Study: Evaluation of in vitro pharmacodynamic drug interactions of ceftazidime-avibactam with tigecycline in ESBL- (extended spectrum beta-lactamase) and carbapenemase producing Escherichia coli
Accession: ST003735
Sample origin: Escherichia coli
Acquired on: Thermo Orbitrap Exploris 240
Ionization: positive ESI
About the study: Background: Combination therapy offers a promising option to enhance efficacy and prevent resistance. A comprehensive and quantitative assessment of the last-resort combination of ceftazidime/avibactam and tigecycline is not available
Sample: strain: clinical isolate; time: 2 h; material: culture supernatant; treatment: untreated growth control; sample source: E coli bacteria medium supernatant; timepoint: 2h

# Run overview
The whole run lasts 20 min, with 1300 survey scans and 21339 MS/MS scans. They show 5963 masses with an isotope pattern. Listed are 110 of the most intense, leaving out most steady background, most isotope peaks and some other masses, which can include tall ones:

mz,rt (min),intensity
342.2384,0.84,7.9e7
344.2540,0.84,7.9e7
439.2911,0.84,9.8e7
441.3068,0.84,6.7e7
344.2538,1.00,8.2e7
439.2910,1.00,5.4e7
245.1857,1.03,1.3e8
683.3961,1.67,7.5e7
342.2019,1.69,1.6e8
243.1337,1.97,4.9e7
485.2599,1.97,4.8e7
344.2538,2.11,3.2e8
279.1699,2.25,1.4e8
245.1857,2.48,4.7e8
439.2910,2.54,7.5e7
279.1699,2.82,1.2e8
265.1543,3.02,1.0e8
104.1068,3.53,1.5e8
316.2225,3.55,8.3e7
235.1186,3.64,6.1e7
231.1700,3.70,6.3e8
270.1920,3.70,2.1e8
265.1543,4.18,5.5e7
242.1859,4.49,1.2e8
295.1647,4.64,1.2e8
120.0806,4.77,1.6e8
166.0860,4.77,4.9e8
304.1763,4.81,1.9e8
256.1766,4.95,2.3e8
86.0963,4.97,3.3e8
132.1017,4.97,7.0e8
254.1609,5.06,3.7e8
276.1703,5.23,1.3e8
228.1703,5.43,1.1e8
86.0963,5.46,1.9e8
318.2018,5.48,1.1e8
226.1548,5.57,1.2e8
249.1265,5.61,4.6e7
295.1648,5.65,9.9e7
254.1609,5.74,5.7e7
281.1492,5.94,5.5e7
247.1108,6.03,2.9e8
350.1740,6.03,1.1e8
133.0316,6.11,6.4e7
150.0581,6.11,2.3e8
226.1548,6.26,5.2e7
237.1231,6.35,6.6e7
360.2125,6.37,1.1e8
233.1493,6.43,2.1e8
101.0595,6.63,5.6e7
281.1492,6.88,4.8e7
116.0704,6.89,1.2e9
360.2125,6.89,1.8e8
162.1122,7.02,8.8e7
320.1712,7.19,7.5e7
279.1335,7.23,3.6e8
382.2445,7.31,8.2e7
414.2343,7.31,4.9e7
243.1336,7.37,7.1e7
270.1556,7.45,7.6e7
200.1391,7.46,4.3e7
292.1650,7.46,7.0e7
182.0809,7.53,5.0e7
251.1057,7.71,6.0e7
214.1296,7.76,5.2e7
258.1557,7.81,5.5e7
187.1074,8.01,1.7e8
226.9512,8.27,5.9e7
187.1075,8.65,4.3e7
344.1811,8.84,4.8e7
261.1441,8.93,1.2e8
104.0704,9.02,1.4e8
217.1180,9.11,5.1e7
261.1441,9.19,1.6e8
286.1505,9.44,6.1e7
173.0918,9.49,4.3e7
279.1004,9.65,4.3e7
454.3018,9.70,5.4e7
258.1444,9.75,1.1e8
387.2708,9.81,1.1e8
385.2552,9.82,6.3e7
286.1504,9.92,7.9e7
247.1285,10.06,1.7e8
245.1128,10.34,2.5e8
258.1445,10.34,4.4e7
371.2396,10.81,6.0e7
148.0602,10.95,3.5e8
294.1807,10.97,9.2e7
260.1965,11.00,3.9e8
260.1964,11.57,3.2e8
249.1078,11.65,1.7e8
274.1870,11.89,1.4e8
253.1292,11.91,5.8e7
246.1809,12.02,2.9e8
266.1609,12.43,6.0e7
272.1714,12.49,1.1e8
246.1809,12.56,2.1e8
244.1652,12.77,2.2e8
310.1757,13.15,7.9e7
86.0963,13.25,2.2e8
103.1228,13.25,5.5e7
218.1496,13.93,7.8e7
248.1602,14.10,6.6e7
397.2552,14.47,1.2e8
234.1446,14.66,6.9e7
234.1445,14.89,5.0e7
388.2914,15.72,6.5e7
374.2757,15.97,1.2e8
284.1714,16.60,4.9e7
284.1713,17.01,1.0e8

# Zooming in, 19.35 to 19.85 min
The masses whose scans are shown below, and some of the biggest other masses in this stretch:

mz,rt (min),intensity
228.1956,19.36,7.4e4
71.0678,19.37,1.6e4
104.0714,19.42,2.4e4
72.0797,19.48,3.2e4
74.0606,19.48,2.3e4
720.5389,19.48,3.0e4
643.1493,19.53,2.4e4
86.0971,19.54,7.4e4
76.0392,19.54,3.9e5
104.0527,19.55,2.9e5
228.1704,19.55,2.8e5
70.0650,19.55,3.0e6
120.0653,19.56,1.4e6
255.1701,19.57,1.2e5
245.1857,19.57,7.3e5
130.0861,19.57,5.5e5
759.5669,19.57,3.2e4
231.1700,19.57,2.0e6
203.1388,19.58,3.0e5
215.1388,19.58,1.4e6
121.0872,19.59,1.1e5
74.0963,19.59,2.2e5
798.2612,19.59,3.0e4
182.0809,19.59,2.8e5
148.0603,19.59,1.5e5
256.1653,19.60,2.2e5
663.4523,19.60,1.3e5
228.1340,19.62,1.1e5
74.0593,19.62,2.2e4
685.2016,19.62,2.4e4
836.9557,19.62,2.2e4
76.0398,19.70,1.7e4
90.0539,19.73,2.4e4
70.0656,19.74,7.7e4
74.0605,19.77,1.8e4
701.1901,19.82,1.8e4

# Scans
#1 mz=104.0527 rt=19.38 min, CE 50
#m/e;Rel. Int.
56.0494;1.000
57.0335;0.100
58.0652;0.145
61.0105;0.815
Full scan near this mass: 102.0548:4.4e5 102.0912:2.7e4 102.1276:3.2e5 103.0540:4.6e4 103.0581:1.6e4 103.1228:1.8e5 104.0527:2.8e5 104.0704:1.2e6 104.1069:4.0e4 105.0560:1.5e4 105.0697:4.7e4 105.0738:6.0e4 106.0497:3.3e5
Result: C4H10NS+; most likely C4H9NS as [M+H]+. No structure assigned.
Assigned peaks:
61.0105 C2H5S+
58.0652 C3H8N+
56.0494 C3H6N+
Ranked candidates for C4H9NS [M+H]+:
CSCCC=N (in silico) 0.17
1-(methylsulfanylmethyl)aziridine, CSCN1CC1 0.10
N-(methylsulfanylmethyl)ethenamine, C=CNCSC 0.05
something else 0.68

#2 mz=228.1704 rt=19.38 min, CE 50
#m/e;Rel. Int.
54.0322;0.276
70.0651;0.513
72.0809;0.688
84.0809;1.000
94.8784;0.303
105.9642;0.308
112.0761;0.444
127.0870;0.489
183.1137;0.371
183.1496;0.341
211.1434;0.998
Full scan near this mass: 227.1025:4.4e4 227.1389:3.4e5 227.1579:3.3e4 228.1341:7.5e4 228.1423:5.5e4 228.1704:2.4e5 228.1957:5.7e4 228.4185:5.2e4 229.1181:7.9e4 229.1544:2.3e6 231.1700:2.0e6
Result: Composition C11H22N3O2+; not identified further.
Assigned peaks:
211.1434 C11H19N2O2+
183.1496 C10H19N2O+
127.0870 C6H11N2O+
112.0761 C6H10NO+
84.0809 C5H10N+
72.0809 C4H10N+
70.0651 C4H8N+

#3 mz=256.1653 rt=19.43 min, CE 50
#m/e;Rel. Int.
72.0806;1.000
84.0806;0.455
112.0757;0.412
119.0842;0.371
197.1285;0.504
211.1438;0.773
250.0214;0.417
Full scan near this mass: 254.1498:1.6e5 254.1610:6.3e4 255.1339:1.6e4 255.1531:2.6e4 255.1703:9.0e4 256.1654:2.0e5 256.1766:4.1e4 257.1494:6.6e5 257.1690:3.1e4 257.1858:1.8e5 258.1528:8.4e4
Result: Tentative composition C12H22N3O3+.
Assigned peaks:
211.1438 C11H19N2O2+
197.1285 C10H17N2O2+
112.0757 C6H10NO+
84.0806 C5H10N+
72.0806 C4H10N+

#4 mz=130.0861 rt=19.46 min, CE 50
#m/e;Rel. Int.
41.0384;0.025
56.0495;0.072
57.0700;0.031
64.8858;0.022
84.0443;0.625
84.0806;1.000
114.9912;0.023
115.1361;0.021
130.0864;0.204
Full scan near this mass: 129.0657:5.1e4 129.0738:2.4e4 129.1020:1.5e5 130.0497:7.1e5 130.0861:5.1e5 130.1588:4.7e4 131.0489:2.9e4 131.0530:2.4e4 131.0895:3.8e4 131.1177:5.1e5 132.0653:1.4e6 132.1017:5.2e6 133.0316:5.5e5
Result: [M+H]+ of C6H11NO2; best candidate, uncertain: Pipecolic acid, O=C(O)C1CCCCN1. Likely class: Carboxylic acids and derivatives. The spectrum may be mixed.
Assigned peaks:
130.0864 precursor
84.0806 C5H10N+
84.0443 C4H6NO+
56.0495 C3H6N+
Ranked candidates for C6H11NO2 [M+H]+:
Pipecolic acid, O=C(O)C1CCCCN1 0.70
something else 0.30

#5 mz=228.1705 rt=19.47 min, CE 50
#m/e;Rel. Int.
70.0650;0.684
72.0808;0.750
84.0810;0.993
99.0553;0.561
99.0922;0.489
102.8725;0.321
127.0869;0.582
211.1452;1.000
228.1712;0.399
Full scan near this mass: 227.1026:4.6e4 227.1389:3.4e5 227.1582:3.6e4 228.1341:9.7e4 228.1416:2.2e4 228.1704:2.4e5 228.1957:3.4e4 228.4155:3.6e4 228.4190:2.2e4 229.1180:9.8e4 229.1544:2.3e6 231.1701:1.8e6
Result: Composition C11H22N3O2+; not identified further.
Assigned peaks:
228.1712 precursor
127.0869 C6H11N2O+
99.0922 C5H11N2+
99.0553 C4H7N2O+
84.0810 C5H10N+
72.0808 C4H10N+
70.0650 C4H8N+

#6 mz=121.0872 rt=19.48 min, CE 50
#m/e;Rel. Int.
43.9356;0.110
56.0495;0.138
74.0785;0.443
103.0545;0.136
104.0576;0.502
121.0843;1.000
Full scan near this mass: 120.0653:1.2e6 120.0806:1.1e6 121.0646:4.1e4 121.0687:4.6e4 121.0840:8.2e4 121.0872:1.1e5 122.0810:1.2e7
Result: Fragments with one fitting formula: 56.0495 C3H6N+. The spectrum may be mixed.

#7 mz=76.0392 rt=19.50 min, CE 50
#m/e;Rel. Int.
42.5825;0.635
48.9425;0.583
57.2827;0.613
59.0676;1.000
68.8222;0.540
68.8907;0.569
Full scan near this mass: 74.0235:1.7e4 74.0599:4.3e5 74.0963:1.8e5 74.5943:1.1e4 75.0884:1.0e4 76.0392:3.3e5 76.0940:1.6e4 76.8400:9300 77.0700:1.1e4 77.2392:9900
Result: Tentative composition C2H6NO2+. Much of the strong signal is not assigned to this ion.

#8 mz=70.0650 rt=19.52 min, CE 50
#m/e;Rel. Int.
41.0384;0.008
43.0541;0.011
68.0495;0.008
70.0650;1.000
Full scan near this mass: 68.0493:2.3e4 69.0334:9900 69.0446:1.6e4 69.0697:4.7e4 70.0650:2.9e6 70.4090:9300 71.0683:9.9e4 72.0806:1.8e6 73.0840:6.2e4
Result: Composition C4H8N+; not identified further.
Assigned peaks:
70.0650 precursor
43.0541 C3H7+
41.0384 C3H5+

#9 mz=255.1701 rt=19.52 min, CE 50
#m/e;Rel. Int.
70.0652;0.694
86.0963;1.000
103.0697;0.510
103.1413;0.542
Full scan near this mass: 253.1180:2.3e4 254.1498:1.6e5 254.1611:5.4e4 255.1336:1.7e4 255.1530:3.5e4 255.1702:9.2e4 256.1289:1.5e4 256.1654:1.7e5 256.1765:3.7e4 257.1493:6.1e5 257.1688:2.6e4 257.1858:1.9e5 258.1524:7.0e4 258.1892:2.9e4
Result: Composition C13H23N2O3+; not identified further. This scan alone may not settle the call.
Assigned peaks:
86.0963 C5H12N+
70.0652 C4H8N+

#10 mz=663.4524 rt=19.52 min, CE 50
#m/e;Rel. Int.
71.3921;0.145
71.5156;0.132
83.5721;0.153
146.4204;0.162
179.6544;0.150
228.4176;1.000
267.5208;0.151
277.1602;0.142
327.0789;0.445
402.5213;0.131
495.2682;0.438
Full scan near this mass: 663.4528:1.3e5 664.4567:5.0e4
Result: Composition C42H64O4P+; not identified further. This scan alone may not settle the call. Much of the strong signal is not assigned to this ion.

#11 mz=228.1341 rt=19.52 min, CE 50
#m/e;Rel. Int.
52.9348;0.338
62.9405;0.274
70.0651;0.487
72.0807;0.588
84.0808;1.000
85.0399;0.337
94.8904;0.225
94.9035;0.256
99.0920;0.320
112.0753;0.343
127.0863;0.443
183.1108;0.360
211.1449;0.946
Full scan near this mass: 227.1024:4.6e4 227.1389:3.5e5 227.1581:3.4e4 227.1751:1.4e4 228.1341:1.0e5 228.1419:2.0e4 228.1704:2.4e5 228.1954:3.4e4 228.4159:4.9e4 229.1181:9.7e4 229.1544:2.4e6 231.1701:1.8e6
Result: Composition C10H18N3O3+; not identified further. This ion alone may not settle the call.
Assigned peaks:
127.0863 C6H11N2O+
112.0753 C6H10NO+
99.0920 C5H11N2+
85.0399 C3H5N2O+
84.0808 C5H10N+
72.0807 C4H10N+
70.0651 C4H8N+

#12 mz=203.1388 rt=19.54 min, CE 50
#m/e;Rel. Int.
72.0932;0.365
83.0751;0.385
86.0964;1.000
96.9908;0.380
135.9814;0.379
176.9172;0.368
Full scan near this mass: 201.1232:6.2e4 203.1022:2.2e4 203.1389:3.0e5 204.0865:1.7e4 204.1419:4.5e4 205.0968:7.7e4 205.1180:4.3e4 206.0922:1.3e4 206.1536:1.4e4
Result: Composition C9H19N2O3+; not identified further. This scan alone may not settle the call.

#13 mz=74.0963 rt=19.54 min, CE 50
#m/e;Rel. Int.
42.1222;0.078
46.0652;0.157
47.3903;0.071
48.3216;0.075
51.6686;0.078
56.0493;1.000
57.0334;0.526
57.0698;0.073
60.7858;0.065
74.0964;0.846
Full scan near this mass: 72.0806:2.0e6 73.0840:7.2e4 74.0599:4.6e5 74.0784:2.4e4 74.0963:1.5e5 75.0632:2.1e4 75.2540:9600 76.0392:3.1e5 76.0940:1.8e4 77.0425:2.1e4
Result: C4H12N+; most likely C4H11N as [M+H]+. No structure assigned. The spectrum may be mixed.

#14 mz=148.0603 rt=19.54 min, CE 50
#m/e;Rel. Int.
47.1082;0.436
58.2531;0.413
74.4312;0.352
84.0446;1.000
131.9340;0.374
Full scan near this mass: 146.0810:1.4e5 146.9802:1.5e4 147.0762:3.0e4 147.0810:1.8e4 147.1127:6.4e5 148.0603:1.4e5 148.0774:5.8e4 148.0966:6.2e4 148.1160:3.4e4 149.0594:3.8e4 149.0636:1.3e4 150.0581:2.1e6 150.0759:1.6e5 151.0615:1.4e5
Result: Composition C5H10NO4+; not identified further. This scan alone may not settle the call. Much of the strong signal is not assigned to this ion. The spectrum may be mixed.

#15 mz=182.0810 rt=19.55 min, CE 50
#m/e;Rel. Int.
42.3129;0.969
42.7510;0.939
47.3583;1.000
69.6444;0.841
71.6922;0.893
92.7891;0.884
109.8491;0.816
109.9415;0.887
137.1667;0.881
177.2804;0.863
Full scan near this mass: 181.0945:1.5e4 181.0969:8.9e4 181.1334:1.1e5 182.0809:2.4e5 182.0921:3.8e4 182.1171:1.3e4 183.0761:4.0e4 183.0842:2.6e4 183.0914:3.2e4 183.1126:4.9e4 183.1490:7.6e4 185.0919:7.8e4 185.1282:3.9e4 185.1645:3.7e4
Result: Tentative composition C9H12NO3+. Much of the strong signal is not assigned to this ion.

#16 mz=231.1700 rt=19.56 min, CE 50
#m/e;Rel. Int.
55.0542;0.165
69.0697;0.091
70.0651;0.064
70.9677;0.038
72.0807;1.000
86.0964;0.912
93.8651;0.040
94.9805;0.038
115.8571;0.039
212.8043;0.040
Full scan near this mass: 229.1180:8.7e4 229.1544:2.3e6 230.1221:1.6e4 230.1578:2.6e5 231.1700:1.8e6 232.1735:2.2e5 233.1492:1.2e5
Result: Tentatively ValylIsoleucine, CCC(C)C(NC(=O)C(N)C(C)C)C(=O)O or a related isomer (C11H22N2O3, [M+H]+). Likely class: Carboxylic acids and derivatives.
Assigned peaks:
86.0964 C5H12N+
72.0807 C4H10N+
70.0651 C4H8N+
69.0697 C5H9+
55.0542 C4H7+

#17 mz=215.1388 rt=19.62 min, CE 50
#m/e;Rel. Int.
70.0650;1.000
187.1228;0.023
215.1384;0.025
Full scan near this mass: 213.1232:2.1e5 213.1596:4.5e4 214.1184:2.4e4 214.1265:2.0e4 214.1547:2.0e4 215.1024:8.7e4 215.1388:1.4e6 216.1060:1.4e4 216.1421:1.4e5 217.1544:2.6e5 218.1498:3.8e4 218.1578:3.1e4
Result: Likely H-Pro-Val-OH, CC(C)C(NC(=O)C1CCCN1)C(=O)O or a close isomer (C10H18N2O3, [M+H]+). Likely class: Carboxylic acids and derivatives.
Assigned peaks:
215.1384 precursor
70.0650 C4H8N+

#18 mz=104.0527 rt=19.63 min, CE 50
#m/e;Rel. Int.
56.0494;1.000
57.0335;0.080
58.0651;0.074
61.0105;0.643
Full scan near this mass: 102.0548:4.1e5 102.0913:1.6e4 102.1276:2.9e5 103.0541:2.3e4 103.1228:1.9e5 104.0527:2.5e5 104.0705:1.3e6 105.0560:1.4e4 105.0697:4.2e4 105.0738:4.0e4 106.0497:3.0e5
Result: Composition C4H10NS+; not identified further. May be an in-source fragment.
Assigned peaks:
61.0105 C2H5S+
58.0651 C3H8N+
56.0494 C3H6N+

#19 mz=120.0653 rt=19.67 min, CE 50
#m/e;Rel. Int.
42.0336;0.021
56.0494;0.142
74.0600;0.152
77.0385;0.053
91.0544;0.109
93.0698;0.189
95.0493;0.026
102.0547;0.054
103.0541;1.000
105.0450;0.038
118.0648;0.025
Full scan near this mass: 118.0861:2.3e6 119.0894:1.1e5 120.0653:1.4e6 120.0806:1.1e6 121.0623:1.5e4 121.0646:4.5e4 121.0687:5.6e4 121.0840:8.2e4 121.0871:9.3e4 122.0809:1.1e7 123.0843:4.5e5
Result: Composition C4H10NO3+; not identified further.

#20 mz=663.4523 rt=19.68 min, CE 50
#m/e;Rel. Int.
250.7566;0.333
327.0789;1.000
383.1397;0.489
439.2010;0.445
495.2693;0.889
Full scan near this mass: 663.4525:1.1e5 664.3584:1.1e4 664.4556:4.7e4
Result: Composition C42H64O4P+; not identified further.

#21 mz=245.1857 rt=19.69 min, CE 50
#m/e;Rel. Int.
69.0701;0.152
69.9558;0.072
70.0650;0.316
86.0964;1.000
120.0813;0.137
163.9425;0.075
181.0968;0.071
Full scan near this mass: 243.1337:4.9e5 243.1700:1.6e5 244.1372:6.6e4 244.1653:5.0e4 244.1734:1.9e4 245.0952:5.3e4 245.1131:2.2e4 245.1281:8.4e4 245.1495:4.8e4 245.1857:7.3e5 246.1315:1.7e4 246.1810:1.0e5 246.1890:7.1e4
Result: Tentatively H-Leu-Ile-OH, CCC(C)C(NC(=O)C(N)CC(C)C)C(=O)O or a related isomer (C12H24N2O3, [M+H]+). Likely class: Carboxylic acids and derivatives.
Assigned peaks:
120.0813 C8H10N+
86.0964 C5H12N+
70.0650 C4H8N+
69.0701 C5H9+

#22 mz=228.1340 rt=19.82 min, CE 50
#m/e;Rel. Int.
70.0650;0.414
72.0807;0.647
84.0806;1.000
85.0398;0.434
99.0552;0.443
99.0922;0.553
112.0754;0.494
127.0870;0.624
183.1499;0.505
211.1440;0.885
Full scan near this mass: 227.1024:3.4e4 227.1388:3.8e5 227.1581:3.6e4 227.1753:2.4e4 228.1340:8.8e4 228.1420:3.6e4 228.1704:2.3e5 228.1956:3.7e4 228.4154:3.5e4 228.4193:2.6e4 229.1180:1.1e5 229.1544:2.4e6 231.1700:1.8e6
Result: Composition C10H18N3O3+; not identified further. This ion alone may not settle the call.
Assigned peaks:
127.0870 C6H11N2O+
112.0754 C6H10NO+
99.0922 C5H11N2+
99.0552 C4H7N2O+
85.0398 C3H5N2O+
84.0806 C5H10N+
72.0807 C4H10N+
70.0650 C4H8N+

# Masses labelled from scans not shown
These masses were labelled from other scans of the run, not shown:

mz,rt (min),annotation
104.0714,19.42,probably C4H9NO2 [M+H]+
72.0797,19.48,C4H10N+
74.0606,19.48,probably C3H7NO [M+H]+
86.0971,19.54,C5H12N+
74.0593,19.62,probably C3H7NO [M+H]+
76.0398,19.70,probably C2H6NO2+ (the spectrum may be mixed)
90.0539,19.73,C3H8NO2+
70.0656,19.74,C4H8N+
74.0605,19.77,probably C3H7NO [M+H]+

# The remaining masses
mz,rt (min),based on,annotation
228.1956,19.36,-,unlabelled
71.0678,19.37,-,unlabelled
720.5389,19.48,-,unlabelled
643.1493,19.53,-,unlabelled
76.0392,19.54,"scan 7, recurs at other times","tentatively C2H6NO2+ (the spectrum may be mixed) (perhaps background, or a peak's tail)"
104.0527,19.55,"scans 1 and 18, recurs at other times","probably C4H9NS [M+H]+ (perhaps background, or a peak's tail)"
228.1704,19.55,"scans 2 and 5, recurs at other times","C11H22N3O2+ (perhaps background, or a peak's tail)"
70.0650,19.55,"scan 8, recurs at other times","C4H8N+ (perhaps background, or a peak's tail)"
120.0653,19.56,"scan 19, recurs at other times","probably C4H10NO3+ (perhaps background, or a peak's tail)"
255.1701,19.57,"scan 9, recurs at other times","probably C13H23N2O3+ (perhaps background, or a peak's tail)"
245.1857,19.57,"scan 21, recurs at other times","tentatively H-Leu-Ile-OH or an isomer, C12H24N2O3 [M+H]+ (perhaps background, or a peak's tail)"
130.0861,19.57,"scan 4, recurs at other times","tentatively Pipecolic acid, C6H11NO2 [M+H]+ (the spectrum may be mixed) (perhaps background, or a peak's tail)"
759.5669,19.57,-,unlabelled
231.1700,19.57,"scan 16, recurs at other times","tentatively ValylIsoleucine or an isomer, C11H22N2O3 [M+H]+ (perhaps background, or a peak's tail)"
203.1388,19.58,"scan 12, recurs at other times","probably C9H19N2O3+ (perhaps background, or a peak's tail)"
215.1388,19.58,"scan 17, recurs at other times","likely H-Pro-Val-OH or an isomer, C10H18N2O3 [M+H]+ (perhaps background, or a peak's tail)"
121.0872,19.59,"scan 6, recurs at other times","unlabelled (perhaps background, or a peak's tail)"
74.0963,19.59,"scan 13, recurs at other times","probably C4H11N [M+H]+ (the spectrum may be mixed) (perhaps background, or a peak's tail)"
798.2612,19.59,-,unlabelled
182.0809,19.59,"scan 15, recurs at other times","tentatively C9H12NO3+ (the spectrum may be mixed) (perhaps background, or a peak's tail)"
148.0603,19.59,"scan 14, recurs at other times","probably C5H10NO4+ (the spectrum may be mixed) (perhaps background, or a peak's tail)"
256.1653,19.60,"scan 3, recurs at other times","tentatively C12H22N3O3+ (perhaps background, or a peak's tail)"
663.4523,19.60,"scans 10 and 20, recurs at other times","probably C42H64O4P+ (the spectrum may be mixed) (perhaps background, or a peak's tail)"
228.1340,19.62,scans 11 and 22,probably C10H18N3O3+
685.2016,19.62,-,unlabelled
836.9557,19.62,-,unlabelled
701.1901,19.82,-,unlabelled